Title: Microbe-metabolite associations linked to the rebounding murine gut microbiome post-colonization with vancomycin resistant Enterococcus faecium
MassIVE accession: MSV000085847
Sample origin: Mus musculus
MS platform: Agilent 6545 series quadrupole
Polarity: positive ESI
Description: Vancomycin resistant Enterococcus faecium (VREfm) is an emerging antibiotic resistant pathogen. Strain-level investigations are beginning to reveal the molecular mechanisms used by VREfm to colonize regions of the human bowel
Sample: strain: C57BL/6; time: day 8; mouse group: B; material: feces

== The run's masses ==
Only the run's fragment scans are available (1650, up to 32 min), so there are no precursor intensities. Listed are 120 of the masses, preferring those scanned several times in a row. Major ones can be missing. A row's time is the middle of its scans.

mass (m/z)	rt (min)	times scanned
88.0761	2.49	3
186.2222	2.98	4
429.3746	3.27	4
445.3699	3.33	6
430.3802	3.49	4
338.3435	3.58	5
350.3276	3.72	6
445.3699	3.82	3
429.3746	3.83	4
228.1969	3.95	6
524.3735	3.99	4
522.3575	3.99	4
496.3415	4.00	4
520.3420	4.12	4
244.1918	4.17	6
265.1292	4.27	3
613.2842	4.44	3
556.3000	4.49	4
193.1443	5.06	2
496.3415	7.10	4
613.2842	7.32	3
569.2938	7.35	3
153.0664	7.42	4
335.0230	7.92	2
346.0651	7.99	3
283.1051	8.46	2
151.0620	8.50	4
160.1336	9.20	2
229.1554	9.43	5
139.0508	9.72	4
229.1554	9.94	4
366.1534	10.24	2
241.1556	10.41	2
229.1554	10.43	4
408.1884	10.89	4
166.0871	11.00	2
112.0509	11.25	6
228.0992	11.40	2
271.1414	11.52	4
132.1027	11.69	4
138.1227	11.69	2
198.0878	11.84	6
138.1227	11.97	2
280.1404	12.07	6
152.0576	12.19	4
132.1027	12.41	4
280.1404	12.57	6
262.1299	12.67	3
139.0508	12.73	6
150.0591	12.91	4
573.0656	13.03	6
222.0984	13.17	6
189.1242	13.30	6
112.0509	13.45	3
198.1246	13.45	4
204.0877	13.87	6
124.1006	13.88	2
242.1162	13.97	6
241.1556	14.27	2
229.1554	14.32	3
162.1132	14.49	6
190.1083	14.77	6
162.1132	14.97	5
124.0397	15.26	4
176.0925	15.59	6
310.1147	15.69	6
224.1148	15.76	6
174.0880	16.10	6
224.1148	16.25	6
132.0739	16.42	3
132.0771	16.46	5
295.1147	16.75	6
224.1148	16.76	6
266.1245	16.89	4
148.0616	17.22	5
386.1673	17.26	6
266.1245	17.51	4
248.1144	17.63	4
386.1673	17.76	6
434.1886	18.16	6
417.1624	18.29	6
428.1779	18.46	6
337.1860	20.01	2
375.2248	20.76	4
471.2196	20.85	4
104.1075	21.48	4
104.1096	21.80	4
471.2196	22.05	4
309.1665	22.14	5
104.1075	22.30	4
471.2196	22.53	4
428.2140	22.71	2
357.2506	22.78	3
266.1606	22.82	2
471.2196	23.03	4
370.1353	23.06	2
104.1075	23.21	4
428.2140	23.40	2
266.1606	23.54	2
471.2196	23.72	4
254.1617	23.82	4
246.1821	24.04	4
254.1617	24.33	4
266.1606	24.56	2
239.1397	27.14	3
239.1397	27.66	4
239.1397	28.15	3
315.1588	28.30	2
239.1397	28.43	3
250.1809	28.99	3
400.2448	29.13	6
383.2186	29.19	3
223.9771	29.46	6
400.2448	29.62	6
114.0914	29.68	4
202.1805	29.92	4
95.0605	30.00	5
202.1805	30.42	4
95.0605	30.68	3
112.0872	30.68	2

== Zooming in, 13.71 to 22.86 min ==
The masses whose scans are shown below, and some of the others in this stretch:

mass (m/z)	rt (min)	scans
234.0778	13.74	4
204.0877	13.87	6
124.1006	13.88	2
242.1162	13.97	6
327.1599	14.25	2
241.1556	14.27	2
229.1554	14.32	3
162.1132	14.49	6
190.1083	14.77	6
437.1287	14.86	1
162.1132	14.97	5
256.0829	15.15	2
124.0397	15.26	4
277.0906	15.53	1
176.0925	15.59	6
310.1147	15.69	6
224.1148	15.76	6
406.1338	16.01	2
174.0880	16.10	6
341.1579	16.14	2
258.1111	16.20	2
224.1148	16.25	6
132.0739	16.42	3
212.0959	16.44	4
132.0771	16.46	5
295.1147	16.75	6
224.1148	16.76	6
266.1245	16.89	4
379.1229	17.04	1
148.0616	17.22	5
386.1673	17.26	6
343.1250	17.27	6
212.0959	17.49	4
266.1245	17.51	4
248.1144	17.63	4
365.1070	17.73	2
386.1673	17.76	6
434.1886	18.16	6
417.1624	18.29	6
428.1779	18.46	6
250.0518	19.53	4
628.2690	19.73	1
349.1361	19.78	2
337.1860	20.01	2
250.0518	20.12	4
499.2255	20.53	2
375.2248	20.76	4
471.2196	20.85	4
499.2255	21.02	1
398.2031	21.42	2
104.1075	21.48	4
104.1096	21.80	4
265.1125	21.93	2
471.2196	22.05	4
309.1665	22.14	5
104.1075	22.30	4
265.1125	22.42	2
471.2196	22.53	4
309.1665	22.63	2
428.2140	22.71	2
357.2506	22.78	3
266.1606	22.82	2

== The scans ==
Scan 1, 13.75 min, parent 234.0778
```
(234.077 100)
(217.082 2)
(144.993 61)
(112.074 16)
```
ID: C7H17NNaO4S+; most likely C7H17NO4S as [M+Na]+. No structure assigned. Confidence 0.97. Class: Organic sulfonic acids and derivatives.
Chance of each structure for C7H17NO4S [M+Na]+:
C[N+](C)(CCO)CCCS(=O)(=O)[O-] (32%)
something else (68%)
Peak formulas, by exact mass:
112.074 C4H11NNaO+
144.993 C3H6NaO3S+ (C4H11NO lost)
234.077 precursor

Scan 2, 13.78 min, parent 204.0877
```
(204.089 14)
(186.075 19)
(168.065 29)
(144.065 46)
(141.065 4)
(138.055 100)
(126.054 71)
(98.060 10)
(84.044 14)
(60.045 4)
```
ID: [M+H-H2O]+ of N-acetylglucosamine (C8H15NO6); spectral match. CC(=O)NC1C(O)OC(CO)C(O)C1O Alternative with the same formula: N-Acetyl-D-Mannosamine (CC(=O)NC(C=O)C(O)C(O)C(O)CO). (Organooxygen compounds).
Peak formulas, by exact mass:
60.045 C2H6NO+
84.044 C4H6NO+
98.060 C5H8NO+
126.054 C6H8NO2+ (C2H6O3 lost)
138.055 C7H8NO2+
144.065 C6H10NO3+ (C2H4O2 lost)
168.065 C8H10NO3+ (2 H2O lost)
186.075 C8H12NO4+ (H2O lost)

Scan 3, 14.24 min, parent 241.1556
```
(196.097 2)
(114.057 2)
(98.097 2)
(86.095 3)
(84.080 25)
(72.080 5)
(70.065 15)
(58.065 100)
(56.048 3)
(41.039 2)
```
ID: Composition C12H21N2O3+; not identified further. Confidence 1.00. Class: Carboxylic acids and derivatives.
Peak formulas, by exact mass:
58.065 C3H8N+
70.065 C4H8N+
72.080 C4H10N+
84.080 C5H10N+

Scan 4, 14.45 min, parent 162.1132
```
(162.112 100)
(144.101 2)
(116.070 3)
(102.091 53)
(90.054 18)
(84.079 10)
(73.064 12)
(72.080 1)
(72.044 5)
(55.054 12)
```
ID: Composition C7H16NO3+; not identified further. Confidence 1.00. Class: Carboxylic acids and derivatives.
Peak formulas, by exact mass:
55.054 C4H7+
72.044 C3H6NO+ (C4H10O2 lost)
73.064 C4H9O+ (C3H7NO2 lost)
90.054 C3H8NO2+ (C4H8O lost)
102.091 C5H12NO+ (C2H4O2 lost)
116.070 C5H10NO2+ (C2H6O lost)
162.112 precursor

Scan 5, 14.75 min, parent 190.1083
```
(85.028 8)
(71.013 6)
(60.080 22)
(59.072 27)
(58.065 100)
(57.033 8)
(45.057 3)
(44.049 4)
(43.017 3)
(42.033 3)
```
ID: Composition C8H16NO4+; not identified further. Confidence 0.99.
Peak formulas, by exact mass:
57.033 C3H5O+
58.065 C3H8N+
60.080 C3H10N+
71.013 C3H3O2+
85.028 C4H5O2+

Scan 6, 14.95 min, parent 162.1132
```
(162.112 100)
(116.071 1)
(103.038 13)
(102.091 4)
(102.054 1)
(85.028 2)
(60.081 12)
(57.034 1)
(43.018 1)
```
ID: Composition C7H16NO3+; not identified further. Confidence 1.00. Class: Organonitrogen compounds.
Peak formulas, by exact mass:
43.018 C2H3O+
57.034 C3H5O+
60.081 C3H10N+
85.028 C4H5O2+
102.054 C4H8NO2+ (C3H8O lost)
102.091 C5H12NO+ (C2H4O2 lost)
103.038 C4H7O3+ (C3H9N lost)
116.071 C5H10NO2+ (C2H6O lost)
162.112 precursor

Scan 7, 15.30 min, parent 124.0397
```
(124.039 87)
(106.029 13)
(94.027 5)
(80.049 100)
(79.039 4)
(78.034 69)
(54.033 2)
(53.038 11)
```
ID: C6H5NO2, seen as [M+H]+. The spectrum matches nicotinic acid, O=C(O)c1cccnc1 (MSI level 2). Alternative with the same formula: Isonicotinic acid (O=C(O)c1ccncc1).
Peak formulas, by exact mass:
53.038 C4H5+ (C2HNO2 lost)
78.034 C5H4N+ (CH2O2 lost)
80.049 C5H6N+ (CO2 lost)
106.029 C6H4NO+ (H2O lost)
124.039 precursor

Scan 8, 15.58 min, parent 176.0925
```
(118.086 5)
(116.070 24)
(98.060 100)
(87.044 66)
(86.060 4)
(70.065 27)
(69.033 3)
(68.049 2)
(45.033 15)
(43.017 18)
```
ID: Composition C7H14NO4+; not identified further. Confidence 1.00.
Peak formulas, by exact mass:
43.017 C2H3O+
45.033 C2H5O+
70.065 C4H8N+
86.060 C4H8NO+ (C3H6O3 lost)
87.044 C4H7O2+ (C3H7NO2 lost)
98.060 C5H8NO+ (C2H6O3 lost)
116.070 C5H10NO2+ (C2H4O2 lost)
118.086 C5H12NO2+ (C2H2O2 lost)

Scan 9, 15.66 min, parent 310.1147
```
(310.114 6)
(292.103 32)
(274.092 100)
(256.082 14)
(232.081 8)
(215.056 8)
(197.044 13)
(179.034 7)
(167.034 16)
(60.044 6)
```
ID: Putatively N-acetylneuraminate (C11H19NO9, [M+H]+): CC(=O)NC1C(O)CC(O)(C(=O)O)OC1C(O)C(O)CO. Class: Organooxygen compounds.
Peak formulas, by exact mass:
60.044 C2H6NO+
167.034 C8H7O4+
179.034 C9H7O4+
197.044 C9H9O5+
232.081 C9H14NO6+ (C2H6O3 lost)
256.082 C11H14NO6+ (3 H2O lost)
274.092 C11H16NO7+ (2 H2O lost)
292.103 C11H18NO8+ (H2O lost)
310.114 precursor

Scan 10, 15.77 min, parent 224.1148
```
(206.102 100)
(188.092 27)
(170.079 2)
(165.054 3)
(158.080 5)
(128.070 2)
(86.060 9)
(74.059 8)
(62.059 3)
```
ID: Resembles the [M+H]+ spectrum of a known compound (O=CC(NCC(O)CO)C(O)C(O)C(O)CO, m/z 254.1234); the precursor differs by -CH2O. That gives C8H17NO6 ([M+H]+). Treat the relationship as a lead only.
Peak formulas, by exact mass:
62.059 C2H8NO+
74.059 C3H8NO+
86.060 C4H8NO+
128.070 C6H10NO2+
158.080 C7H12NO3+
188.092 C8H14NO4+ (2 H2O lost)
206.102 C8H16NO5+ (H2O lost)

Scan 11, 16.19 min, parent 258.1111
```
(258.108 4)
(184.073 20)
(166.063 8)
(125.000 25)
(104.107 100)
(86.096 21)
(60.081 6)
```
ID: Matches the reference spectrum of Glycero-3-phosphocholine. Formula C8H20NO6P, ion [M+H]+, structure C[N+](C)(C)CCOP(=O)([O-])OCC(O)CO.
Peak formulas, by exact mass:
60.081 C3H10N+
86.096 C5H12N+
104.107 C5H14NO+
125.000 C2H6O4P+
166.063 C5H13NO3P+ (C3H8O3 lost)
184.073 C5H15NO4P+ (C3H6O2 lost)
258.108 precursor

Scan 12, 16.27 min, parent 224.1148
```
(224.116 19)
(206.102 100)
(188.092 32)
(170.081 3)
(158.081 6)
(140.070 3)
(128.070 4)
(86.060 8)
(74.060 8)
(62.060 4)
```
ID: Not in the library, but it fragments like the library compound (O=CC(NCC(O)CO)C(O)C(O)C(O)CO) offset by -30.0106 = -CH2O. That gives C8H17NO6 ([M+H]+). The formula is firmer than the structure.
Peak formulas, by exact mass:
62.060 C2H8NO+
74.060 C3H8NO+
86.060 C4H8NO+
128.070 C6H10NO2+
140.070 C7H10NO2+
158.081 C7H12NO3+
170.081 C8H12NO3+ (3 H2O lost)
188.092 C8H14NO4+ (2 H2O lost)
206.102 C8H16NO5+ (H2O lost)

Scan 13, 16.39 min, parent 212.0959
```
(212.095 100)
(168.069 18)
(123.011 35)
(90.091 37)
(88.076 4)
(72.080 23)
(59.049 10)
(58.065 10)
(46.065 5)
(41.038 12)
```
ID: Composition C7H18NO4S+; not identified further. Confidence 1.00. Class: Organic sulfonic acids and derivatives.
Peak formulas, by exact mass:
41.038 C3H5+
46.065 C2H8N+
58.065 C3H8N+
59.049 C3H7O+
72.080 C4H10N+
88.076 C4H10NO+
90.091 C4H12NO+
123.011 C3H7O3S+ (C4H11NO lost)
168.069 C5H14NO3S+ (C2H4O lost)
212.095 precursor

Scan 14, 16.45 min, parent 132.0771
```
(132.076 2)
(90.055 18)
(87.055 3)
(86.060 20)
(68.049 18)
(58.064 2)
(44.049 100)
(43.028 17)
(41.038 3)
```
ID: [M+H]+ of Creatine (C4H9N3O2); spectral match. CN(CC(=O)O)C(=N)N. (Carboxylic acids and derivatives).
Peak formulas, by exact mass:
44.049 C2H6N+ (C2H4N2O2 lost)
87.055 C3H7N2O+ (CH3NO lost)
90.055 C3H8NO2+ (CH2N2 lost)
132.076 precursor

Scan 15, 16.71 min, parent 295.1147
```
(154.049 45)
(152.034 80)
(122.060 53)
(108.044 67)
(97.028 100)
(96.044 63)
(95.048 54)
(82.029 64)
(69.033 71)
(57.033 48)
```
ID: C10H19N2O8+; most likely C10H18N2O8 as [M+H]+. No structure assigned. Confidence 0.98.
Peak formulas, by exact mass:
57.033 C3H5O+
69.033 C4H5O+
82.029 C4H4NO+
95.048 C6H7O+
96.044 C5H6NO+
97.028 C5H5O2+
108.044 C6H6NO+
122.060 C7H8NO+
152.034 C7H6NO3+
154.049 C7H8NO3+

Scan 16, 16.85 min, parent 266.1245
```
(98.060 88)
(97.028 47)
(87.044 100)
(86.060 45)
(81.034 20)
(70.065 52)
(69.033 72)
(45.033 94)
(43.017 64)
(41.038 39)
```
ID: C10H20NO7+; most likely C10H19NO7 as [M+H]+. No structure assigned. Confidence 0.99. Class: Carboxylic acids and derivatives.
Chance of each structure for C10H19NO7 [M+H]+:
O=C(O)CCCNCC1(O)OCC(O)C(O)C1O (18%)
1-[(3-carboxypropyl)amino]-1-deoxy-fructofuranose, O=C(O)CCCNCC1(O)OC(CO)C(O)C1O (17%)
something else (65%)
Peak formulas, by exact mass:
41.038 C3H5+
43.017 C2H3O+
45.033 C2H5O+
69.033 C4H5O+
70.065 C4H8N+
81.034 C5H5O+
86.060 C4H8NO+
87.044 C4H7O2+
97.028 C5H5O2+
98.060 C5H8NO+

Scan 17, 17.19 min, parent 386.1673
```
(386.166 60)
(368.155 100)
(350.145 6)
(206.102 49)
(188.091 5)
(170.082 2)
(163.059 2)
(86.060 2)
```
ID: C14H28NO11+; most likely C14H27NO11 as [M+H]+. No structure assigned. Confidence 0.99. Class: Organooxygen compounds.
Chance of each structure for C14H27NO11 [M+H]+:
NCCOC1C(O)OC(CO)C(OC2OC(CO)C(O)C(O)C2O)C1O (15%)
OCCNC1OC(CO)C(OC2OC(CO)C(O)C(O)C2O)C(O)C1O (3%)
something else (82%)
Peak formulas, by exact mass:
188.091 C8H14NO4+
206.102 C8H16NO5+
350.145 C14H24NO9+ (2 H2O lost)
368.155 C14H26NO10+ (H2O lost)
386.166 precursor

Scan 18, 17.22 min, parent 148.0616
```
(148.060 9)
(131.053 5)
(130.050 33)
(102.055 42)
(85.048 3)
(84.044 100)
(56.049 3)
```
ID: Putatively glutamic acid (C5H9NO4, [M+H]+): O=C(O)CCC(N)C(=O)O. Belongs to Organic acids and derivatives > Carboxylic acids and derivatives.
Peak formulas, by exact mass:
56.049 C3H6N+ (C2H4O4 lost)
84.044 C4H6NO+ (CH2O2 + H2O lost)
102.055 C4H8NO2+ (CH2O2 lost)
130.050 C5H8NO3+ (H2O lost)
148.060 precursor

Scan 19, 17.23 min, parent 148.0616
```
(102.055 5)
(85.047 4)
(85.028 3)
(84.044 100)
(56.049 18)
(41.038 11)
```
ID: Level 2: glutamic acid | C5H9NO4 | [M+H]+ | NC(CCC(=O)O)C(=O)O. Class: Organic acids and derivatives > Carboxylic acids and derivatives.
Peak formulas, by exact mass:
41.038 C3H5+
56.049 C3H6N+ (C2H4O4 lost)
84.044 C4H6NO+ (CH2O2 + H2O lost)
85.028 C4H5O2+ (CH5NO2 lost)
102.055 C4H8NO2+ (CH2O2 lost)

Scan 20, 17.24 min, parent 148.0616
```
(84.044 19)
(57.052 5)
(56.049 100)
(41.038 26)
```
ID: Best structure, with high confidence: glutamic acid, NC(CCC(=O)O)C(=O)O (C5H9NO4, [M+H]+). Confidence 0.92. Class: Carboxylic acids and derivatives.
Chance of each structure for C5H9NO4 [M+H]+:
glutamic acid, NC(CCC(=O)O)C(=O)O (92%)
something else (8%)
Peak formulas, by exact mass:
41.038 C3H5+
56.049 C3H6N+ (C2H4O4 lost)
84.044 C4H6NO+ (CH2O2 + H2O lost)

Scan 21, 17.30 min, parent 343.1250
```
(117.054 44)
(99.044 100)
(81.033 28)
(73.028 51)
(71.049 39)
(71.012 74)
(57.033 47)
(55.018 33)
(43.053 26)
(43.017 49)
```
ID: C12H23O11+; most likely C12H22O11 as [M+H]+. No structure assigned. Confidence 0.95.
Peak formulas, by exact mass:
43.017 C2H3O+
55.018 C3H3O+
57.033 C3H5O+
71.012 C3H3O2+
71.049 C4H7O+
73.028 C3H5O2+
81.033 C5H5O+
99.044 C5H7O2+
117.054 C5H9O3+

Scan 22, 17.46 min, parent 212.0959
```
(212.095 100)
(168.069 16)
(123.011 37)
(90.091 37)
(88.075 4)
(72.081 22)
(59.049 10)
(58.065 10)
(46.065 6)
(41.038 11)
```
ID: Composition C7H18NO4S+; not identified further. Confidence 1.00. Class: Organic sulfonic acids and derivatives.
Peak formulas, by exact mass:
41.038 C3H5+
46.065 C2H8N+
58.065 C3H8N+
59.049 C3H7O+
72.081 C4H10N+
88.075 C4H10NO+
90.091 C4H12NO+
123.011 C3H7O3S+ (C4H11NO lost)
168.069 C5H14NO3S+ (C2H4O lost)
212.095 precursor

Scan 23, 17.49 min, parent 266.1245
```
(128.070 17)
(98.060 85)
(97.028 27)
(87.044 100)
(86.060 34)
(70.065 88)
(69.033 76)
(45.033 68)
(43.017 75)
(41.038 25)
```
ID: C10H20NO7+; most likely C10H19NO7 as [M+H]+. No structure assigned. Confidence 0.99. Class: Carboxylic acids and derivatives.
Chance of each structure for C10H19NO7 [M+H]+:
O=C(O)CCCNCC1(O)OCC(O)C(O)C1O (18%)
1-[(3-carboxypropyl)amino]-1-deoxy-fructofuranose, O=C(O)CCCNCC1(O)OC(CO)C(O)C1O (17%)
something else (65%)
Peak formulas, by exact mass:
41.038 C3H5+
43.017 C2H3O+
45.033 C2H5O+
69.033 C4H5O+
70.065 C4H8N+
86.060 C4H8NO+
87.044 C4H7O2+
97.028 C5H5O2+
98.060 C5H8NO+
128.070 C6H10NO2+

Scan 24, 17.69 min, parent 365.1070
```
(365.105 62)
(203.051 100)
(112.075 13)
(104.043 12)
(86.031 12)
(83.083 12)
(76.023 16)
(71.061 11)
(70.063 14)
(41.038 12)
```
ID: Composition C12H22NaO11+; not identified further. Confidence 0.91.
Peak formulas, by exact mass:
41.038 C3H5+
203.051 C6H12NaO6+
365.105 precursor

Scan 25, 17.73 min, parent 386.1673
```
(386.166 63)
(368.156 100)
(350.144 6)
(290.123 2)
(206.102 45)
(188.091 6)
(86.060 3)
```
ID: C14H28NO11+; most likely C14H27NO11 as [M+H]+. No structure assigned. Confidence 0.99. Class: Organooxygen compounds.
Chance of each structure for C14H27NO11 [M+H]+:
NCCOC1C(O)OC(CO)C(OC2OC(CO)C(O)C(O)C2O)C1O (15%)
OCCNC1OC(CO)C(OC2OC(CO)C(O)C(O)C2O)C(O)C1O (3%)
something else (82%)
Peak formulas, by exact mass:
188.091 C8H14NO4+
206.102 C8H16NO5+
350.144 C14H24NO9+ (2 H2O lost)
368.156 C14H26NO10+ (H2O lost)
386.166 precursor

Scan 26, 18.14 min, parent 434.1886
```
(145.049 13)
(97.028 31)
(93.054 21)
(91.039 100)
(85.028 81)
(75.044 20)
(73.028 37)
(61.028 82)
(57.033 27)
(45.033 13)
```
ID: C15H32NO13+; most likely C15H28O13 as [M+NH4]+. No structure assigned. Confidence 0.97. Class: Glycerolipids.
Peak formulas, by exact mass:
45.033 C2H5O+
57.033 C3H5O+
61.028 C2H5O2+
73.028 C3H5O2+
75.044 C3H7O2+
85.028 C4H5O2+
91.039 C3H7O3+
93.054 C3H9O3+
97.028 C5H5O2+
145.049 C6H9O4+

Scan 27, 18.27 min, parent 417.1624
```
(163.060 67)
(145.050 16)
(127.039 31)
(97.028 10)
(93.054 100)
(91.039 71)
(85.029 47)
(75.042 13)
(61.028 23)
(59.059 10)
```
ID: C15H29O13+; most likely C15H28O13 as [M+H]+. No structure assigned. Confidence 0.95. Class: Glycerolipids.
Peak formulas, by exact mass:
61.028 C2H5O2+
91.039 C3H7O3+
93.054 C3H9O3+
97.028 C5H5O2+
127.039 C6H7O3+
145.050 C6H9O4+
163.060 C6H11O5+

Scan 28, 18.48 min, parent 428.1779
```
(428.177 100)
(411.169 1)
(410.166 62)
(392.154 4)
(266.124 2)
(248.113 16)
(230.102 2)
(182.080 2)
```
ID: C16H30NO12+; most likely C16H29NO12 as [M+H]+. No structure assigned. Confidence 0.94.
Chance of each structure for C16H29NO12 [M+H]+:
O=C(O)CCCNCC1(O)OCC(O)C(OC2OC(CO)C(O)C(O)C2O)C1O (in silico) (6%)
O=C(O)CCCNCC1(O)OC(CO)C(OC2OC(CO)C(O)C(O)C2O)C1O (in silico) (4%)
something else (90%)
Peak formulas, by exact mass:
248.113 C10H18NO6+
392.154 C16H26NO10+ (2 H2O lost)
410.166 C16H28NO11+ (H2O lost)
428.177 precursor

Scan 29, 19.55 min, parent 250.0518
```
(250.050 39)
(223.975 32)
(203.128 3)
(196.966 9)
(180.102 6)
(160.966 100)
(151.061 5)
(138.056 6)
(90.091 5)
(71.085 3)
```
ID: Composition C7H17KNO4S+; not identified further. This ion alone may not settle the call. Confidence 0.97.
Peak formulas, by exact mass:
90.091 C4H12NO+
160.966 C3H6KO3S+ (C4H11NO lost)
250.050 precursor

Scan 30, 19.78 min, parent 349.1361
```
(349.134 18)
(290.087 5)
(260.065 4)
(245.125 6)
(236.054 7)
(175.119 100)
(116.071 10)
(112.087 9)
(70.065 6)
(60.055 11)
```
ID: C12H21N4O8+; most likely C12H20N4O8 as [M+H]+. No structure assigned. Confidence 0.96. Class: Carboxylic acids and derivatives.
Chance of each structure for C12H20N4O8 [M+H]+:
N=C(N)NCCCC(NC(=O)C(O)(CC(=O)O)CC(=O)O)C(=O)O (17%)
NC(N)=NCCCC(N)C(=O)OC(=O)CC(O)(CC(=O)O)C(=O)O (4%)
N2-(2-Carboxymethyl-2-hydroxysuccinoyl)arginine, COC(=O)C(O)(CC(=O)O)C(=O)NC(CCCNC(=N)N)C(=O)O (3%)
something else (76%)
Peak formulas, by exact mass:
70.065 C4H8N+
112.087 C5H10N3+
116.071 C5H10NO2+
175.119 C6H15N4O2+
236.054 C11H10NO5+
245.125 C9H17N4O4+
290.087 C11H16NO8+ (CH5N3 lost)
349.134 precursor

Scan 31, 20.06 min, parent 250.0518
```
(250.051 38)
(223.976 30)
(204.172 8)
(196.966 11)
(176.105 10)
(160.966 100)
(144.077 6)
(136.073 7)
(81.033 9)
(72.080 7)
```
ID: Composition C7H17KNO4S+; not identified further. This ion alone may not settle the call. Confidence 0.97.
Peak formulas, by exact mass:
72.080 C4H10N+
81.033 C5H5O+
160.966 C3H6KO3S+ (C4H11NO lost)
250.051 precursor

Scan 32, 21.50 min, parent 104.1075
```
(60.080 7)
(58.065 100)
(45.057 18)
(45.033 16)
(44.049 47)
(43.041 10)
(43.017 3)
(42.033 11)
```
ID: Choline, C5H14NO, [M]+, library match (level 2). SMILES C[N+](C)(C)CCO. Compound class: Organonitrogen compounds.
Peak formulas, by exact mass:
42.033 C2H4N+
43.017 C2H3O+
44.049 C2H6N+ (C3H8O lost)
45.033 C2H5O+ (C3H9N lost)
58.065 C3H8N+ dimethyliminium
60.080 C3H10N+ protonated trimethylamine

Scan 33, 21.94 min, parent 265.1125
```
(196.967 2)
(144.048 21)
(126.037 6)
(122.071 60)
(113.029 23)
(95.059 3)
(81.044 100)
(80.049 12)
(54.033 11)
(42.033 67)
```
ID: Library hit: Thiamine; C12H17N4OS; [M]+; Cc1ncc(C[n+]2csc(CCO)c2C)c(N)n1.
Peak formulas, by exact mass:
42.033 C2H4N+
54.033 C3H4N+
80.049 C5H6N+
81.044 C4H5N2+
122.071 C6H8N3+ from *Cc1cnc(C)nc1N
126.037 C6H8NS+
144.048 C6H10NOS+

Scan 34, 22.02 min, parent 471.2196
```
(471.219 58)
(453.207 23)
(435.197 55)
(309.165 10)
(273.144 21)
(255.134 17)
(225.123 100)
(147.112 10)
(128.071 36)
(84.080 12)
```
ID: Composition C18H35N2O12+; not identified further. Confidence 0.98.
Peak formulas, by exact mass:
128.071 C6H10NO2+
147.112 C6H15N2O2+
225.123 C11H17N2O3+
255.134 C12H19N2O4+
273.144 C12H21N2O5+
309.165 C12H25N2O7+
435.197 C18H31N2O10+ (2 H2O lost)
453.207 C18H33N2O11+ (H2O lost)
471.219 precursor

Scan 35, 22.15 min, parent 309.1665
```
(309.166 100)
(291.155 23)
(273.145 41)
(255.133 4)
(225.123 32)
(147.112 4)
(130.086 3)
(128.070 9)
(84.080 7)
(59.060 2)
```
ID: Tentative: fructosyl-lysine (C12H24N2O7, [M+H]+), C(NCCCCC(N)C(=O)O)C(=O)C(O)C(O)C(O)CO, or a close isomer. Compound class: Organic acids and derivatives / Carboxylic acids and derivatives.
Peak formulas, by exact mass:
128.070 C6H10NO2+
130.086 C6H12NO2+
147.112 C6H15N2O2+
225.123 C11H17N2O3+
255.133 C12H19N2O4+ (3 H2O lost)
273.145 C12H21N2O5+ (2 H2O lost)
291.155 C12H23N2O6+ (H2O lost)
309.166 precursor

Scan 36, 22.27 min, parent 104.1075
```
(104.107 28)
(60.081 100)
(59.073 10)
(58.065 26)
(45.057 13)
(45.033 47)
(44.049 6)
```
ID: Level 2: Choline | C5H14NO | [M]+ | C[N+](C)(C)CCO.
Peak formulas, by exact mass:
44.049 C2H6N+ (C3H8O lost)
45.033 C2H5O+ (C3H9N lost)
58.065 C3H8N+ dimethyliminium
60.081 C3H10N+ protonated trimethylamine
104.107 precursor

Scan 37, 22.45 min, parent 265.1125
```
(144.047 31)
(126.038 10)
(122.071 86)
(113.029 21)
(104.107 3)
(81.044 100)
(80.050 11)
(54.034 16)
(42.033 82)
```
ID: Thiamine, C12H17N4OS, [M]+, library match (level 2). SMILES Cc1ncc(C[n+]2csc(CCO)c2C)c(N)n1. (Organoheterocyclic compounds > Diazines).
Peak formulas, by exact mass:
42.033 C2H4N+
54.034 C3H4N+
80.050 C5H6N+
81.044 C4H5N2+
122.071 C6H8N3+ from *Cc1cnc(C)nc1N
126.038 C6H8NS+
144.047 C6H10NOS+

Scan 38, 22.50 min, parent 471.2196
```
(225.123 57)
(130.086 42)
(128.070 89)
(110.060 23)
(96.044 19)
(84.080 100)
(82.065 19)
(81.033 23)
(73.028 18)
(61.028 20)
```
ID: Composition C18H35N2O12+; not identified further. Confidence 0.93.
Peak formulas, by exact mass:
61.028 C2H5O2+
73.028 C3H5O2+
81.033 C5H5O+
82.065 C5H8N+
84.080 C5H10N+
96.044 C5H6NO+
110.060 C6H8NO+
128.070 C6H10NO2+
130.086 C6H12NO2+
225.123 C11H17N2O3+

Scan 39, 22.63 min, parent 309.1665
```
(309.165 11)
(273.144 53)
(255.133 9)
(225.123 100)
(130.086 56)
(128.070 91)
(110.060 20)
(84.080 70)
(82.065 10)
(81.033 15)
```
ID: Putatively fructosyl-lysine (C12H24N2O7, [M+H]+): NC(CCCCNCC(=O)C(O)C(O)C(O)CO)C(=O)O. Class: Carboxylic acids and derivatives.
Peak formulas, by exact mass:
81.033 C5H5O+
82.065 C5H8N+
84.080 C5H10N+
110.060 C6H8NO+
128.070 C6H10NO2+
130.086 C6H12NO2+ from *CCCCC(N)C(=O)O
225.123 C11H17N2O3+
255.133 C12H19N2O4+ (3 H2O lost)
273.144 C12H21N2O5+ (2 H2O lost)
309.165 precursor

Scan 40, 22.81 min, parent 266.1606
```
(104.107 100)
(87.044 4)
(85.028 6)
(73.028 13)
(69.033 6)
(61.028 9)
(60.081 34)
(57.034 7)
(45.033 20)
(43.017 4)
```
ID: C11H24NO6+; most likely C11H24NO6 as [M]+. No structure assigned. Confidence 0.98. Class: Organooxygen compounds.
Chance of each structure for C11H24NO6 [M]+:
C[N+](C)(C)CCOC1OC(CO)C(O)C(O)C1O (49%)
C[N+](C)(C)CCOC1(CO)OC(CO)C(O)C1O (in silico) (5%)
something else (46%)
Peak formulas, by exact mass:
43.017 C2H3O+
45.033 C2H5O+
57.034 C3H5O+
60.081 C3H10N+
61.028 C2H5O2+
69.033 C4H5O+
73.028 C3H5O2+
85.028 C4H5O2+
87.044 C4H7O2+
104.107 C5H14NO+

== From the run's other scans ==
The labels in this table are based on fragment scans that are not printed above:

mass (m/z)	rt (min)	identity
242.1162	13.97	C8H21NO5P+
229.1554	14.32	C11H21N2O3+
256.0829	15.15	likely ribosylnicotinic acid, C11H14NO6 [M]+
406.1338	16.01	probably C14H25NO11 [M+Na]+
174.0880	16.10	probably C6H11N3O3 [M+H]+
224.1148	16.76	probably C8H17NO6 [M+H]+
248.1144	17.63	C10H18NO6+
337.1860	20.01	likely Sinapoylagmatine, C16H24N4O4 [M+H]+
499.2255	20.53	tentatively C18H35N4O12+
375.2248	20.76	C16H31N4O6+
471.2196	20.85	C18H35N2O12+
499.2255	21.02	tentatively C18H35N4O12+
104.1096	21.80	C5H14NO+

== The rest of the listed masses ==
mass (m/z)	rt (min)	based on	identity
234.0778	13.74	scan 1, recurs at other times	probably C7H17NO4S [M+Na]+ (perhaps background, or a peak's tail)
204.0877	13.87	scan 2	putatively N-acetylglucosamine or an isomer, C8H15NO6 [M+H-H2O]+
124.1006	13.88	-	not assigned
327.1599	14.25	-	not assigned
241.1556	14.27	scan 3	C12H21N2O3+
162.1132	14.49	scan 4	C7H16NO3+
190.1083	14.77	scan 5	C8H16NO4+
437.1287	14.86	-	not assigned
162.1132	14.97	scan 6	C7H16NO3+
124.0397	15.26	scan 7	putatively nicotinic acid or an isomer, C6H5NO2 [M+H]+
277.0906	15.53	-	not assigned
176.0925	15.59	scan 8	C7H14NO4+
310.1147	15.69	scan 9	putatively N-acetylneuraminate, C11H19NO9 [M+H]+
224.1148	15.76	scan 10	probably C8H17NO6 [M+H]+
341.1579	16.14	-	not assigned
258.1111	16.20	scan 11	putatively Glycero-3-phosphocholine, C8H20NO6P [M+H]+
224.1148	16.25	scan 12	probably C8H17NO6 [M+H]+
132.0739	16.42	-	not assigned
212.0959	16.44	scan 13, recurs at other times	C7H18NO4S+ (perhaps background, or a peak's tail)
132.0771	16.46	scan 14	putatively Creatine, C4H9N3O2 [M+H]+
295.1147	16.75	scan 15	probably C10H18N2O8 [M+H]+
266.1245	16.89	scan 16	probably C10H19NO7 [M+H]+
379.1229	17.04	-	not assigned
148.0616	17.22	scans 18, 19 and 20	putatively glutamic acid, C5H9NO4 [M+H]+
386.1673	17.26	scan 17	probably C14H27NO11 [M+H]+
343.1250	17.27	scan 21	probably C12H22O11 [M+H]+
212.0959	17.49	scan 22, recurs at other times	C7H18NO4S+ (perhaps background, or a peak's tail)
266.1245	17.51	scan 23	probably C10H19NO7 [M+H]+
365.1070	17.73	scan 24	C12H22NaO11+
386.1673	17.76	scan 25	probably C14H27NO11 [M+H]+
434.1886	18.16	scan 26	probably C15H28O13 [M+NH4]+
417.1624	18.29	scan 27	probably C15H28O13 [M+H]+
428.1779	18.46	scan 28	probably C16H29NO12 [M+H]+
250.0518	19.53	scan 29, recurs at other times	probably C7H17KNO4S+ (perhaps background, or a peak's tail)
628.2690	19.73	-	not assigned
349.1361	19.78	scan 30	probably C12H20N4O8 [M+H]+
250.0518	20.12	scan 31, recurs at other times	probably C7H17KNO4S+ (perhaps background, or a peak's tail)
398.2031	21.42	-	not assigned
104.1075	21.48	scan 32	putatively Choline, C5H14NO [M]+
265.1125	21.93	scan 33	putatively Thiamine, C12H17N4OS [M]+
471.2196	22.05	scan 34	C18H35N2O12+
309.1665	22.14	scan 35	tentatively fructosyl-lysine or an isomer, C12H24N2O7 [M+H]+
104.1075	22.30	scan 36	putatively Choline, C5H14NO [M]+
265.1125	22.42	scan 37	putatively Thiamine, C12H17N4OS [M]+
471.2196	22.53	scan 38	C18H35N2O12+
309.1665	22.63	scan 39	putatively fructosyl-lysine, C12H24N2O7 [M+H]+
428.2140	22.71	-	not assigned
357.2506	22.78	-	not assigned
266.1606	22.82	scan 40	probably C11H24NO6 [M]+